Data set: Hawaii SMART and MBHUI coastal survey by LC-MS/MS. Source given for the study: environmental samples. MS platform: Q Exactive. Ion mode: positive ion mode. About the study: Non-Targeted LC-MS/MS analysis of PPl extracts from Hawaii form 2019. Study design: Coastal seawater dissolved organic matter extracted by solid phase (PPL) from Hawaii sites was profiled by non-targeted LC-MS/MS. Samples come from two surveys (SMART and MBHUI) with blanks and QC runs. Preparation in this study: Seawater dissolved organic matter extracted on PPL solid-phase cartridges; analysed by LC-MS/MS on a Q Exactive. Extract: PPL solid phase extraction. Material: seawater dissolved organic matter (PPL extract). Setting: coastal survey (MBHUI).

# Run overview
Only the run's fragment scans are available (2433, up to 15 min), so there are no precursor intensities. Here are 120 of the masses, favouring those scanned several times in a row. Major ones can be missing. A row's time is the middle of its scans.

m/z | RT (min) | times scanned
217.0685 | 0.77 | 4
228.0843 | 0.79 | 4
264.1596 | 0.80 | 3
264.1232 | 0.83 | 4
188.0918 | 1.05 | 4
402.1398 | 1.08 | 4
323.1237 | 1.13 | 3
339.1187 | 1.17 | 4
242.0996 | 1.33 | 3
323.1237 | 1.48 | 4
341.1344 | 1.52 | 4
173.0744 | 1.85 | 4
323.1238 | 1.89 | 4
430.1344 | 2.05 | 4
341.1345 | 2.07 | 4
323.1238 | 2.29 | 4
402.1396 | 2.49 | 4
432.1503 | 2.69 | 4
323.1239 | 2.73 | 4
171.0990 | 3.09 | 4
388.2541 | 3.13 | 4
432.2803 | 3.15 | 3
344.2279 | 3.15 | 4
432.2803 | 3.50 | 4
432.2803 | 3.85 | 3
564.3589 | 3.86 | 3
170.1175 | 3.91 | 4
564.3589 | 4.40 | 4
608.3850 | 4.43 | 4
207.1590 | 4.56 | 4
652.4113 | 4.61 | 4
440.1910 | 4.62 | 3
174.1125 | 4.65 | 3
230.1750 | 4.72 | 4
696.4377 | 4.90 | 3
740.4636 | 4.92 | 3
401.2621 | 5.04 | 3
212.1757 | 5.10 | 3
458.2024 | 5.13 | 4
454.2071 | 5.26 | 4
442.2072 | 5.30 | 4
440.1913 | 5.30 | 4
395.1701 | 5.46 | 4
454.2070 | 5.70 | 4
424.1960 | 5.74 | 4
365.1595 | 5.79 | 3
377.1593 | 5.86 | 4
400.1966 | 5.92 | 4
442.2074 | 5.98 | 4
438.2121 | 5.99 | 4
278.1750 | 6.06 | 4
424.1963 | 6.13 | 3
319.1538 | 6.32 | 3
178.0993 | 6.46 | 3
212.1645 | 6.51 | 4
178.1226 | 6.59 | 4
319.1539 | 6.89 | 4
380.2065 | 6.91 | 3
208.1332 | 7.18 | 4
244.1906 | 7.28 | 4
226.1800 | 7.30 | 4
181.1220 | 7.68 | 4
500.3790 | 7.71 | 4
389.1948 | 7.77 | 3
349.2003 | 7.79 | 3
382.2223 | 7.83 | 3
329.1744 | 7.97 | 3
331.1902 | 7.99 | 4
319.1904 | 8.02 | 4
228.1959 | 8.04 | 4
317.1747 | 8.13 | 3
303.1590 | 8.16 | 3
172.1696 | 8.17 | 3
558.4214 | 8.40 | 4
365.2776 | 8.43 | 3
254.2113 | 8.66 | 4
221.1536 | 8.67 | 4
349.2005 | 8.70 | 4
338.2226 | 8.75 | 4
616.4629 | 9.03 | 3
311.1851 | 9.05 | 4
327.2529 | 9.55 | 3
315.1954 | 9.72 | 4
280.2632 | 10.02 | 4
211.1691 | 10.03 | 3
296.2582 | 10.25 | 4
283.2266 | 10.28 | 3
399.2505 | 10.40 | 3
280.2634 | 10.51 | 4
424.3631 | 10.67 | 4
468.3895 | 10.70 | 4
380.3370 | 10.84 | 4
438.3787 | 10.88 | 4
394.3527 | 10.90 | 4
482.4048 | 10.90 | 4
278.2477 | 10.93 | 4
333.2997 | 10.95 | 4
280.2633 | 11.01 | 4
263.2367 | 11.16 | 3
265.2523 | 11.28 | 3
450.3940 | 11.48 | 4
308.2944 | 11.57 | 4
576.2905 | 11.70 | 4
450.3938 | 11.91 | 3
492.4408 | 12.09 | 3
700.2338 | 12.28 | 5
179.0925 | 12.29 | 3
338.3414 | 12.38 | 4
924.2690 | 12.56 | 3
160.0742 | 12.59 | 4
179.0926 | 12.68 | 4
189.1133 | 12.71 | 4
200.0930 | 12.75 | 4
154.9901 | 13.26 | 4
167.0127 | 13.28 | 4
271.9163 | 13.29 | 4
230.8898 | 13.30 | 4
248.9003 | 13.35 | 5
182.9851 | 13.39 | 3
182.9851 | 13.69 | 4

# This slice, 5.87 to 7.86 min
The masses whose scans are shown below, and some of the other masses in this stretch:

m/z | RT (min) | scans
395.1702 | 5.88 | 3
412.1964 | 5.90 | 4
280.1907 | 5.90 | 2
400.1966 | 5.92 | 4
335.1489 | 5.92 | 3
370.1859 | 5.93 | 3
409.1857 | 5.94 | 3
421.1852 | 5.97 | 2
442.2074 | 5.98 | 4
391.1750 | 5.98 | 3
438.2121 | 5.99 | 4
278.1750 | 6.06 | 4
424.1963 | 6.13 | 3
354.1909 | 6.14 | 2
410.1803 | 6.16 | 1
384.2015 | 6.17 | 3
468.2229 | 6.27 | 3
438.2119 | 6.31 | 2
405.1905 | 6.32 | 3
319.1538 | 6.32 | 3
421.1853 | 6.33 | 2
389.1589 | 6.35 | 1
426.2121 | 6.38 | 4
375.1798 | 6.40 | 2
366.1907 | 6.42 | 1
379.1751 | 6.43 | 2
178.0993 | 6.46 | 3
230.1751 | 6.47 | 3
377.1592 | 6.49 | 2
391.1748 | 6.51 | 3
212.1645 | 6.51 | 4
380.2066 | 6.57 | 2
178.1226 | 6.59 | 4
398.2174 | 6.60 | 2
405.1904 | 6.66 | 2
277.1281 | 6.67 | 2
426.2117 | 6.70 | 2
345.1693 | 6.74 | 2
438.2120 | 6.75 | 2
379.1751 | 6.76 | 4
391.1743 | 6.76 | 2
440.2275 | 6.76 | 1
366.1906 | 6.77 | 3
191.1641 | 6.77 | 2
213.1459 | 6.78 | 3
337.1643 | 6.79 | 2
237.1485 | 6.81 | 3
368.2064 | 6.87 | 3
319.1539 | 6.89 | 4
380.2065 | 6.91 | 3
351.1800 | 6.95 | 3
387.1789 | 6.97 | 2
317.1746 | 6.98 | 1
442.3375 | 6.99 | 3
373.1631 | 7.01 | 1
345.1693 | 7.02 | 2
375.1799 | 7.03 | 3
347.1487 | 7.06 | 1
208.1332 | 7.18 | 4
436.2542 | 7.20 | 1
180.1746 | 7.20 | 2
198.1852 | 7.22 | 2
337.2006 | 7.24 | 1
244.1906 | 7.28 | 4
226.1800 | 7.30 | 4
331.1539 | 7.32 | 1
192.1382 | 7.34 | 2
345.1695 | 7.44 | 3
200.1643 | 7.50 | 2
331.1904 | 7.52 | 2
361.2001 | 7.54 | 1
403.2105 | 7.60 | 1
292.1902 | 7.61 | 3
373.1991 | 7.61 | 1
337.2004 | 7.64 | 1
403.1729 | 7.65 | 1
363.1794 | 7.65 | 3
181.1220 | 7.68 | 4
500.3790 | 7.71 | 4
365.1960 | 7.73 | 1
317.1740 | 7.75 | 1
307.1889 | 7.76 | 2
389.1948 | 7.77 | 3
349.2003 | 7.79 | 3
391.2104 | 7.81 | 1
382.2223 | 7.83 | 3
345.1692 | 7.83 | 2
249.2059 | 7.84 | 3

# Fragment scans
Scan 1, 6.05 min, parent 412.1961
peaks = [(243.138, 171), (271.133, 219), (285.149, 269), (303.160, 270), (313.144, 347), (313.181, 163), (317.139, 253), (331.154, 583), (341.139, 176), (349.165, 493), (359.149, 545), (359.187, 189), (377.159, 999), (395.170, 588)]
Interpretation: Ion C20H30NO8+, likely [M+NH4]+ of C20H26O8; structure open. (p = 0.98).
Fragment ions: 243.138 C16H19O2+ | 271.133 C17H19O3+ | 285.149 C18H21O3+ | 303.160 C18H23O4+ | 313.144 C19H21O4+ | 317.139 C18H21O5+ | 331.154 C19H23O5+ | 341.139 C20H21O5+ | 349.165 C19H25O6+ (CH5NO2 lost) | 359.149 C20H23O6+ (2 H2O + NH3 lost)

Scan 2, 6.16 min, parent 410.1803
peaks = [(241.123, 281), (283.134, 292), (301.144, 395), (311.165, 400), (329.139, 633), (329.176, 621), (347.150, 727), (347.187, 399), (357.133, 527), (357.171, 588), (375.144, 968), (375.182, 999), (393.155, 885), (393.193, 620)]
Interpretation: Ion C20H28NO8+, likely [M+NH4]+ of C20H24O8; structure open. (p = 0.94).
Fragment ions: 241.123 C16H17O2+ | 283.134 C18H19O3+ | 301.144 C18H21O4+ | 329.139 C19H21O5+ | 347.150 C19H23O6+ (CH5NO2 lost) | 357.133 C20H21O6+ (2 H2O + NH3 lost) | 393.155 C20H25O8+ (NH3 lost)

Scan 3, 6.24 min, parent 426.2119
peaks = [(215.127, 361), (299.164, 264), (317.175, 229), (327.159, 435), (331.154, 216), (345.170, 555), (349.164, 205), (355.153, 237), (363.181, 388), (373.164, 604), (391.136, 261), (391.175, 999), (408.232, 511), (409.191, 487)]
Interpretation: Ion C21H32NO8+, likely [M+NH4]+ of C21H28O8; structure open.

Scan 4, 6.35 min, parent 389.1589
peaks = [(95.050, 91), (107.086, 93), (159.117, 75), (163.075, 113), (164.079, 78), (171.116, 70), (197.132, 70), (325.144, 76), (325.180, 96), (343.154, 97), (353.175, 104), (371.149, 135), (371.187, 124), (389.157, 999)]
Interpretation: Ion formula probably C21H25O7+. This ion alone may not settle the call. (p = 0.73).
Fragment ions: 95.050 C6H7O+ | 107.086 C8H11+ | 159.117 C12H15+ | 163.075 C10H11O2+ | 171.116 C13H15+ | 325.144 C20H21O4+ (CH2O2 + H2O lost) | 371.149 C21H23O6+ (H2O lost) | 389.157 C21H25O7+ precursor

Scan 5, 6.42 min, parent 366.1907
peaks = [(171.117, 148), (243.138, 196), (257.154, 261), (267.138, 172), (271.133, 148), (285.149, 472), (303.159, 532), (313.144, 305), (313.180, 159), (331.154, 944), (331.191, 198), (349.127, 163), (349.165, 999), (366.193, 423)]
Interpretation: Ion C19H28NO6+, likely [M+NH4]+ of C19H24O6; structure open.

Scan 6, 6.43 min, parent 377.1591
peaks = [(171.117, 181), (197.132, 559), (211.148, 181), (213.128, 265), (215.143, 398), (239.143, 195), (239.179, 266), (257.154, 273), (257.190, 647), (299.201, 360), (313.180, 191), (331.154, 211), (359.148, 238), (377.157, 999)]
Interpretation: Neutral losses: CH2O2 to 331.154.

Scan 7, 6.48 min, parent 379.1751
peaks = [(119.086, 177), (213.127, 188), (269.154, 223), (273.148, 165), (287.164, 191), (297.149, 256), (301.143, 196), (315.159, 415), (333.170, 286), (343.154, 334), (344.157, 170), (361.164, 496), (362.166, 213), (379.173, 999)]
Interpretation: Neutral losses: CH2O2 to 333.170, CH2O2 + H2O to 315.159. Fragments with one fitting formula: 119.086 C9H11+.

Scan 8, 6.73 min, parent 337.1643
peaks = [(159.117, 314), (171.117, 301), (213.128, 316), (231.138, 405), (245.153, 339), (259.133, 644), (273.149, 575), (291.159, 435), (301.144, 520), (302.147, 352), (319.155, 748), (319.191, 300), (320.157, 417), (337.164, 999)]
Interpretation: Ranked ion formulas (unconfirmed): C18H25O6+, score 0.94. If right, neutral C18H24O6, [M+H]+. Under C18H25O6+: fragment formulas: 319.155 C18H23O5+, 301.144 C18H21O4+, 273.149 C17H21O3+, 259.133 C16H19O3+, 245.153 C16H21O2+, 231.138 C15H19O2+, 213.128 C15H17O+, 171.117 C13H15+, 159.117 C12H15+. Neutral losses: H2O to 319.155, 2 H2O to 301.144, CH2O2 to 291.159, CH2O2 + H2O to 273.149.

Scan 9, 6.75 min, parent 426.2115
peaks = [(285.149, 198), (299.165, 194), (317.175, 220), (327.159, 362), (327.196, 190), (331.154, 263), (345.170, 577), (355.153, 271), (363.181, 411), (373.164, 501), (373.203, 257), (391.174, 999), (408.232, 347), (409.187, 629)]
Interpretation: Ion C21H32NO8+, likely [M+NH4]+ of C21H28O8; structure open. (p = 0.96).
Fragment ions: 285.149 C18H21O3+ | 299.165 C19H23O3+ | 317.175 C19H25O4+ | 345.170 C20H25O5+ | 363.181 C20H27O6+ (CH5NO2 lost) | 409.187 C21H29O8+ (NH3 lost)

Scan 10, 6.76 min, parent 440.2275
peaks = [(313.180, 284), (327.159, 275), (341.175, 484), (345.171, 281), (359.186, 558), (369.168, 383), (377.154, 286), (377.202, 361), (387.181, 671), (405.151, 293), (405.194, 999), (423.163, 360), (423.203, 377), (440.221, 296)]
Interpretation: Ion C22H34NO8+, likely [M+NH4]+ of C22H30O8; structure open. (p = 0.90).
Fragment ions: 327.159 C20H23O4+ | 341.175 C21H25O4+ | 345.171 C20H25O5+ | 359.186 C21H27O5+ | 387.181 C22H27O6+ (2 H2O + NH3 lost) | 423.203 C22H31O8+ (NH3 lost)

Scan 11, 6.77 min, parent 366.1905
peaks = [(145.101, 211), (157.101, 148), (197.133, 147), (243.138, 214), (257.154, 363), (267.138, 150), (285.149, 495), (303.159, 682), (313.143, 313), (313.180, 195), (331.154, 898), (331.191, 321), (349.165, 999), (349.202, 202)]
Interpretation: Ion C19H28NO6+, likely [M+NH4]+ of C19H24O6; structure open.

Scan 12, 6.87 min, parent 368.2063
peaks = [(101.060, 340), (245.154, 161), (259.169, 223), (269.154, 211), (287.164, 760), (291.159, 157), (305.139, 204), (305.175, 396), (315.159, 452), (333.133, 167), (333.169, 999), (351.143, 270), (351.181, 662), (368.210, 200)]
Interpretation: Ion C19H30NO6+, likely [M+NH4]+ of C19H26O6; structure open. (p = 0.97).
Fragment ions: 101.060 C5H9O2+ | 245.154 C16H21O2+ | 259.169 C17H23O2+ | 269.154 C18H21O2+ | 287.164 C18H23O3+ | 305.139 C17H21O5+ | 305.175 C18H25O4+ (CH5NO2 lost) | 315.159 C19H23O4+ (2 H2O + NH3 lost) | 351.181 C19H27O6+ (NH3 lost) | 368.210 C19H30NO6+ precursor

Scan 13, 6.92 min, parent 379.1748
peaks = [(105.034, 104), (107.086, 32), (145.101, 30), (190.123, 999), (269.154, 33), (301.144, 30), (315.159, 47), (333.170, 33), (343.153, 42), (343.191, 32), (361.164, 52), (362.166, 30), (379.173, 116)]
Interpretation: Ion C20H27O7+, likely [M+H]+ of C20H26O7; structure open. Some main peaks are unassigned, so the spectrum may be mixed.

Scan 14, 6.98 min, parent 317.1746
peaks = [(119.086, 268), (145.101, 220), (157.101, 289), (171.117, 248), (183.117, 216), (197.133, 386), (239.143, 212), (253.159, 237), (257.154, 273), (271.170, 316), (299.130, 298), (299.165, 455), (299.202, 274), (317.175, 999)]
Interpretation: Ion C19H25O4+, likely [M+H]+ of C19H24O4; structure open. (p = 0.73).
Fragment ions: 119.086 C9H11+ | 145.101 C11H13+ | 157.101 C12H13+ | 171.117 C13H15+ | 183.117 C14H15+ | 197.133 C15H17+ | 239.143 C17H19O+ (C2H6O3 lost) | 253.159 C18H21O+ (CH2O2 + H2O lost) | 257.154 C17H21O2+ (C2H4O2 lost) | 271.170 C18H23O2+ (CH2O2 lost) | 299.165 C19H23O3+ (H2O lost) | 317.175 C19H25O4+ precursor

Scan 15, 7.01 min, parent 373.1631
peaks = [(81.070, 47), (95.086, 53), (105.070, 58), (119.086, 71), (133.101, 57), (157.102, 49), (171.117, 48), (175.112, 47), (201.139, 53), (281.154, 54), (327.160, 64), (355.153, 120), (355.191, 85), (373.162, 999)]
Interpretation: Ion formula probably C19H26NaO6+. (p = 0.77).
Fragment ions: 81.070 C6H9+ | 95.086 C7H11+ | 105.070 C8H9+ | 119.086 C9H11+ | 133.101 C10H13+ | 157.102 C12H13+ | 171.117 C13H15+ | 175.112 C12H15O+ | 281.154 C19H21O2+ | 355.153 C19H24NaO5+ (H2O lost) | 373.162 C19H26NaO6+ precursor

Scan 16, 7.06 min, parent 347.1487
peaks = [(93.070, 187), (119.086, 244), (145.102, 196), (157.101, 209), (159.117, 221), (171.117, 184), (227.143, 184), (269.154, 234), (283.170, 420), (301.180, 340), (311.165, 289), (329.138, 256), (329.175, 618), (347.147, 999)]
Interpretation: Neutral losses: C6H8O6 to 171.117. Fragments with one fitting formula: 159.117 C12H15+, 145.102 C11H13+, 119.086 C9H11+, 93.070 C7H9+.

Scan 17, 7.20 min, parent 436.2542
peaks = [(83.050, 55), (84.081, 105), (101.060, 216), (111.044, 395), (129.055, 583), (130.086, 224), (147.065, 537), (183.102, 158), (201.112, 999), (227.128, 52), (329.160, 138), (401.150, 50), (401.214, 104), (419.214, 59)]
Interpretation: Ion formula C20H38NO9+; adduct and structure open. (p = 1.00).
Fragment ions: 83.050 C5H7O+ | 101.060 C5H9O2+ | 111.044 C6H7O2+ | 129.055 C6H9O3+ | 147.065 C6H11O4+ | 183.102 C10H15O3+ | 201.112 C10H17O4+ | 227.128 C12H19O4+

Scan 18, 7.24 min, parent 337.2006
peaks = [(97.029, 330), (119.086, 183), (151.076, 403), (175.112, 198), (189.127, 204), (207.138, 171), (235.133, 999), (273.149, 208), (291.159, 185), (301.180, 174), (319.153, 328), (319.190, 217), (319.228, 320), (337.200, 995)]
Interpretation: Ion formula C19H29O5+; adduct and structure open. (p = 1.00).
Fragment ions: 97.029 C5H5O2+ | 119.086 C9H11+ | 151.076 C9H11O2+ | 175.112 C12H15O+ | 189.127 C13H17O+ | 207.138 C13H19O2+ | 273.149 C17H21O3+ | 301.180 C19H25O3+ (2 H2O lost) | 337.200 C19H29O5+ precursor

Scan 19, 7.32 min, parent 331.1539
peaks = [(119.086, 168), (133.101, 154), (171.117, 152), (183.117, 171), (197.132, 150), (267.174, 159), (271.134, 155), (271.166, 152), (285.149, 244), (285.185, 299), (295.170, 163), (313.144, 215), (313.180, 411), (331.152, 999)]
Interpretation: Neutral losses: H2O to 313.144, CH2O2 to 285.149, C2H4O2 to 271.134. Fragments with one fitting formula: 133.101 C10H13+, 119.086 C9H11+.

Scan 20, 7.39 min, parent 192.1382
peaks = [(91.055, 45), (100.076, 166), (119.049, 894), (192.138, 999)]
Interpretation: Tentatively DEET, CCN(CC)C(=O)c1cccc(C)c1 (C12H17NO, [M+H]+). (p = 0.58). Likely class: Benzene and substituted derivatives.
Fragment ions: 91.055 C7H7+ | 100.076 C5H10NO+ (C7H8 lost) | 119.049 C8H7O+ (C4H11N lost) | 192.138 C12H18NO+ precursor
Structure candidates for C12H17NO [M+H]+, most likely first: DEET, CCN(CC)C(=O)c1cccc(C)c1 58% | N,N-diethyl-4-methylbenzamide, CCN(CC)C(=O)c1ccc(C)cc1 6% | N,N-diethyl-2-methylbenzamide, CCN(CC)C(=O)c1ccccc1C 4% | none of these 32%

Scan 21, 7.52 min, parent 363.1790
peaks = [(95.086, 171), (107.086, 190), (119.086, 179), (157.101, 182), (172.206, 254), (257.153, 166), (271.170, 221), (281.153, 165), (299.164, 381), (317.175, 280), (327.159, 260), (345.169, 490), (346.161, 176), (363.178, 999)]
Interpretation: Ranked ion formulas (unconfirmed): C15H28ClN4O4+, score 0.13. Neutral losses: H2O to 345.169, 2 H2O to 327.159, CH2O2 to 317.175, CH2O2 + H2O to 299.164. Fragments with one fitting formula: 172.206 C11H26N+, 119.086 C9H11+, 107.086 C8H11+, 95.086 C7H11+.

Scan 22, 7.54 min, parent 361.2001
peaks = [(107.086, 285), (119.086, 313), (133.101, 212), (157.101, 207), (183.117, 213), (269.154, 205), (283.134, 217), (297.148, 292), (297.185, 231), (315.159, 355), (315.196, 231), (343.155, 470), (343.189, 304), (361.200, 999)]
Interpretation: Ion formula probably C21H29O5+. (p = 0.69).
Fragment ions: 107.086 C8H11+ | 119.086 C9H11+ | 133.101 C10H13+ | 157.101 C12H13+ | 183.117 C14H15+ | 269.154 C18H21O2+ (C3H8O3 lost) | 283.134 C18H19O3+ | 315.159 C19H23O4+ (C2H6O lost) | 315.196 C20H27O3+ (CH2O2 lost) | 361.200 C21H29O5+ precursor
Structure candidates for C21H28O5 [M+H]+, most likely first: Aldosterone, CC12CCC(=O)C=C1CCC1C2C(O)CC2(C=O)C(C(=O)CO)CCC12 10% | none of these 90%

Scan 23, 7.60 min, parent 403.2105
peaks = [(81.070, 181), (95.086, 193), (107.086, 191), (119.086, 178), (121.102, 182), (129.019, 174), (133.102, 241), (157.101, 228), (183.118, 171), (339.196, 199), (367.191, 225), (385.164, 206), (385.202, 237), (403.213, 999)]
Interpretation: Ion formula probably C23H31O6+. (p = 0.63).
Fragment ions: 81.070 C6H9+ | 95.086 C7H11+ | 107.086 C8H11+ | 119.086 C9H11+ | 121.102 C9H13+ | 129.019 C5H5O4+ | 133.102 C10H13+ | 157.101 C12H13+ | 183.118 C14H15+ | 339.196 C22H27O3+ (CH2O2 + H2O lost) | 367.191 C23H27O4+ (2 H2O lost) | 385.202 C23H29O5+ (H2O lost) | 403.213 C23H31O6+ precursor

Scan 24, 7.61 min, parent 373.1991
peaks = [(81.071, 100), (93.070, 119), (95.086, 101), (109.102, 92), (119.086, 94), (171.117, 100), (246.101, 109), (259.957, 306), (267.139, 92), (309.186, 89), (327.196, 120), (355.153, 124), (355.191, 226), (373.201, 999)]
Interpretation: Ion formula probably C20H30NaO5+. A better scan would help confirm this. (p = 0.76).
Fragment ions: 81.071 C6H9+ | 93.070 C7H9+ | 95.086 C7H11+ | 109.102 C8H13+ | 119.086 C9H11+ | 171.117 C13H15+ | 267.139 C18H19O2+ | 373.201 C20H30NaO5+ precursor

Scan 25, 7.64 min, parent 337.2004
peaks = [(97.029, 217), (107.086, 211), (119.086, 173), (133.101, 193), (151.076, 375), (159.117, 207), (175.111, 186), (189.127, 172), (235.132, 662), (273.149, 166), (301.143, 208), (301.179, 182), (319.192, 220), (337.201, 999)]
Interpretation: Ion formula C19H29O5+; adduct and structure open. (p = 1.00).
Fragment ions: 97.029 C5H5O2+ | 107.086 C8H11+ | 119.086 C9H11+ | 133.101 C10H13+ | 151.076 C9H11O2+ | 159.117 C12H15+ | 175.111 C12H15O+ | 189.127 C13H17O+ | 273.149 C17H21O3+ | 319.192 C19H27O4+ (H2O lost) | 337.201 C19H29O5+ precursor

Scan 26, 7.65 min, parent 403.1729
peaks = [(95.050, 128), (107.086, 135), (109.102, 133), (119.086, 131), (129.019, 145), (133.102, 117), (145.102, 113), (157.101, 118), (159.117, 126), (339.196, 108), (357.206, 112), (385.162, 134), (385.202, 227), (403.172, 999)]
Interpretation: Ion formula probably C20H28NaO7+. (p = 0.81).
Fragment ions: 95.050 C6H7O+ | 107.086 C8H11+ | 109.102 C8H13+ | 119.086 C9H11+ | 129.019 C5H5O4+ | 133.102 C10H13+ | 145.102 C11H13+ | 157.101 C12H13+ | 159.117 C12H15+ | 403.172 C20H28NaO7+ precursor

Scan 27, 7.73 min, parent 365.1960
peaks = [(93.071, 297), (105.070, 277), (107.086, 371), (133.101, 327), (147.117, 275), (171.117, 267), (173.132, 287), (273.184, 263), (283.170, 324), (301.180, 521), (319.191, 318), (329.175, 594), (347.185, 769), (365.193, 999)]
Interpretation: Fragments with one fitting formula: 133.101 C10H13+, 107.086 C8H11+, 105.070 C8H9+, 93.071 C7H9+.

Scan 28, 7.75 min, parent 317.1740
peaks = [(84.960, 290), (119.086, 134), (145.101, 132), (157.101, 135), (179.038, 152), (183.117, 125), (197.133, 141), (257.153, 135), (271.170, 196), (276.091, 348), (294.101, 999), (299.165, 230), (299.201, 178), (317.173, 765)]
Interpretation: Neutral losses: H2O to 299.165, CH2O2 to 271.170, C2H4O2 to 257.153. Fragments with one fitting formula: 119.086 C9H11+.

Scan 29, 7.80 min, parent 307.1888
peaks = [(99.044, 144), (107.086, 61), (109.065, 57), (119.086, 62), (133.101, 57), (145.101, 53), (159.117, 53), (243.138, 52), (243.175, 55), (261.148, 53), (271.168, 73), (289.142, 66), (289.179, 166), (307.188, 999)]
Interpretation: Neutral losses: H2O to 289.179, 2 H2O to 271.168, C2H6O to 261.148, CH2O2 + H2O to 243.175. Fragments with one fitting formula: 119.086 C9H11+, 109.065 C7H9O+, 107.086 C8H11+, 99.044 C5H7O2+.

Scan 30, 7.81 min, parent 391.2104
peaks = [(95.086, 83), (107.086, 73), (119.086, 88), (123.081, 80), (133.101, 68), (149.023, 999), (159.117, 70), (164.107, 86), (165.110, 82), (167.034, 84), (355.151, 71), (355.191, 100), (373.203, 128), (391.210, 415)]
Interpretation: Ion C22H31O6+, likely [M+H]+ of C22H30O6; structure open. (p = 0.88).
Fragment ions: 95.086 C7H11+ | 107.086 C8H11+ | 119.086 C9H11+ | 123.081 C8H11O+ | 133.101 C10H13+ | 149.023 C8H5O3+ | 159.117 C12H15+ | 167.034 C8H7O4+ | 355.191 C22H27O4+ (2 H2O lost) | 373.203 C22H29O5+ (H2O lost) | 391.210 C22H31O6+ precursor

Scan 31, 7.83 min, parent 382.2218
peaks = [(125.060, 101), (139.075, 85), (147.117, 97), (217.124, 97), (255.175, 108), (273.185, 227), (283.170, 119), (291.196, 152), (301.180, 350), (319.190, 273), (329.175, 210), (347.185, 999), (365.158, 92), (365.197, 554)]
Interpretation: Ion C20H32NO6+, likely [M+NH4]+ of C20H28O6; structure open.

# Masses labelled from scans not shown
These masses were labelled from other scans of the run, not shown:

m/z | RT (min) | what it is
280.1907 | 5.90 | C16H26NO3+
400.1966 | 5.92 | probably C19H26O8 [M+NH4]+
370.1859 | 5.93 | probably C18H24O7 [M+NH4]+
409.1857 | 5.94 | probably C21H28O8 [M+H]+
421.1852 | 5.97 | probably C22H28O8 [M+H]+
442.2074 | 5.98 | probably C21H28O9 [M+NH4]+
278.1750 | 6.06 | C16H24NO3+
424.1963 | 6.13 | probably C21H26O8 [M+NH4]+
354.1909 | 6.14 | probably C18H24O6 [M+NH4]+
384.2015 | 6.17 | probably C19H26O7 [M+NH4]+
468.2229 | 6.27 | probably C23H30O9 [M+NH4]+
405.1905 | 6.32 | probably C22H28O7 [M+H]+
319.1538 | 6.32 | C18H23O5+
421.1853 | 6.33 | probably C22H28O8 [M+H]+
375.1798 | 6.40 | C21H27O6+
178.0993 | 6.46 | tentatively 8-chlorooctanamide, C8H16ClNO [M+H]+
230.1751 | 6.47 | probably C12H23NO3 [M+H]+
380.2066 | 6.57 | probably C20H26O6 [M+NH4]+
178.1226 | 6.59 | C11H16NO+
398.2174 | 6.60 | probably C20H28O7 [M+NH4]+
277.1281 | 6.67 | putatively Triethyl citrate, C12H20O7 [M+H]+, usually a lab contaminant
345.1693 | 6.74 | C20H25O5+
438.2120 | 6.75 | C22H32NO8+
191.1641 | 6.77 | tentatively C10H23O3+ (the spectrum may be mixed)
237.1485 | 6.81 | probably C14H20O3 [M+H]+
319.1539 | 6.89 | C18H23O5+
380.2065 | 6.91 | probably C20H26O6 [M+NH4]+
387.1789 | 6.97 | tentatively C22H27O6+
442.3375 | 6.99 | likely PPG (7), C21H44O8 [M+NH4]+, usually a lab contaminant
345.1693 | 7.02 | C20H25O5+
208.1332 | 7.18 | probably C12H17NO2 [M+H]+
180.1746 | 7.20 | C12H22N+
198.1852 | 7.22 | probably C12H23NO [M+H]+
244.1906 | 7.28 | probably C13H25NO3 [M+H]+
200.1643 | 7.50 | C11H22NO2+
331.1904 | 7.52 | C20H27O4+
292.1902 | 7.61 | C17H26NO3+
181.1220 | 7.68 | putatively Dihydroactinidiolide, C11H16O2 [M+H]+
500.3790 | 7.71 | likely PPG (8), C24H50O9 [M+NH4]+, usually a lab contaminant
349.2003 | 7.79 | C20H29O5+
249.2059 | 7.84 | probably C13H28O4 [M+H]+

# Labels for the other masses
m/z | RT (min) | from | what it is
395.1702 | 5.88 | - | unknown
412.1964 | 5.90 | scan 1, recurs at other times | probably C20H26O8 [M+NH4]+ (perhaps background, or a peak's tail)
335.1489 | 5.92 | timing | probably [M+H-H2O]+ of the molecule that gives 370.1859 (C18H24O7)
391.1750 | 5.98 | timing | probably [M+H-H2O]+ of the molecule that gives 409.1857 (C21H28O8)
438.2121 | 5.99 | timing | probably [M+NH4]+ of the molecule that gives 421.1852 (C22H28O8)
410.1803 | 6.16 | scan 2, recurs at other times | probably C20H24O8 [M+NH4]+ (perhaps background, or a peak's tail)
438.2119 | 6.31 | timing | probably [M+NH4]+ of the molecule that gives 421.1853 (C22H28O8)
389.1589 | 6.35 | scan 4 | tentatively C21H25O7+
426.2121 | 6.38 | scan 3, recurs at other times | probably C21H28O8 [M+NH4]+ (perhaps background, or a peak's tail)
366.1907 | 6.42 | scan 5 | probably C19H24O6 [M+NH4]+
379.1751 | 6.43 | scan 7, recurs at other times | unknown (perhaps background, or a peak's tail)
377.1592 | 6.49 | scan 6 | unknown
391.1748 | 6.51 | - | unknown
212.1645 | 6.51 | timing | probably [M+H-H2O]+ of the molecule that gives 230.1751 (C12H23NO3)
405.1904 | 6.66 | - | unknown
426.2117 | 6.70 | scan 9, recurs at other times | probably C21H28O8 [M+NH4]+ (perhaps background, or a peak's tail)
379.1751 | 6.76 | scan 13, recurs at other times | probably C20H26O7 [M+H]+ (the spectrum may be mixed) (perhaps background, or a peak's tail)
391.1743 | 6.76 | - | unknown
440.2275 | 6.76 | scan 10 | probably C22H30O8 [M+NH4]+
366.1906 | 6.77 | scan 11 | probably C19H24O6 [M+NH4]+
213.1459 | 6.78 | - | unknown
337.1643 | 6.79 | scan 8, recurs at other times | unknown (perhaps background, or a peak's tail)
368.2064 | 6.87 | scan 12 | probably C19H26O6 [M+NH4]+
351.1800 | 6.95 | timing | probably [M+H]+ of the molecule that gives 368.2064 (C19H26O6)
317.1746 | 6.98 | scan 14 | probably C19H24O4 [M+H]+
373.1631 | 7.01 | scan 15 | tentatively C19H26NaO6+
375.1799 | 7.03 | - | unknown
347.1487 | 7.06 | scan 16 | unknown
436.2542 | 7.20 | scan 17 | C20H38NO9+
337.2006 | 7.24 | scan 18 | C19H29O5+
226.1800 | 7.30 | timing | probably [M+H-H2O]+ of the molecule that gives 244.1906 (C13H25NO3)
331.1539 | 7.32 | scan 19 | unknown
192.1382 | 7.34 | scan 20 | tentatively DEET, C12H17NO [M+H]+
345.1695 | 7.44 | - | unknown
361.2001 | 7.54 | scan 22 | tentatively C21H29O5+
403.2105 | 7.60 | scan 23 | tentatively C23H31O6+
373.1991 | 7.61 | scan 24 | tentatively C20H30NaO5+
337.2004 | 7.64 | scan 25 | C19H29O5+
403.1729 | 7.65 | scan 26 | tentatively C20H28NaO7+
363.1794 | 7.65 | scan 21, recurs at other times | unknown (perhaps background, or a peak's tail)
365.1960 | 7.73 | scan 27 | unknown
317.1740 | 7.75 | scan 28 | unknown
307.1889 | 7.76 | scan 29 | unknown
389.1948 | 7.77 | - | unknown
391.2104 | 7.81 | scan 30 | probably C22H30O6 [M+H]+
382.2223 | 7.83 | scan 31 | probably C20H28O6 [M+NH4]+
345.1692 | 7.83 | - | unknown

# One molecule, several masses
- At 5.93 min, 2 masses probably come from one molecule, C18H24O7: 370.1859 [M+NH4]+ and 335.1489 [M+H-H2O]+.
- At 5.94 min, 2 masses probably come from one molecule, C21H28O8: 409.1857 [M+H]+ and 391.1750 [M+H-H2O]+.
- At 5.97 min, 2 masses probably come from one molecule, C22H28O8: 421.1852 [M+H]+ and 438.2121 [M+NH4]+.
- At 6.33 min, 2 masses probably come from one molecule, C22H28O8: 421.1853 [M+H]+ and 438.2119 [M+NH4]+.
- At 6.47 min, 2 masses probably come from one molecule, C12H23NO3: 230.1751 [M+H]+ and 212.1645 [M+H-H2O]+.
- At 6.87 min, 2 masses probably come from one molecule, C19H26O6: 368.2064 [M+NH4]+ and 351.1800 [M+H]+.
- At 7.28 min, 2 masses probably come from one molecule, C13H25NO3: 244.1906 [M+H]+ and 226.1800 [M+H-H2O]+.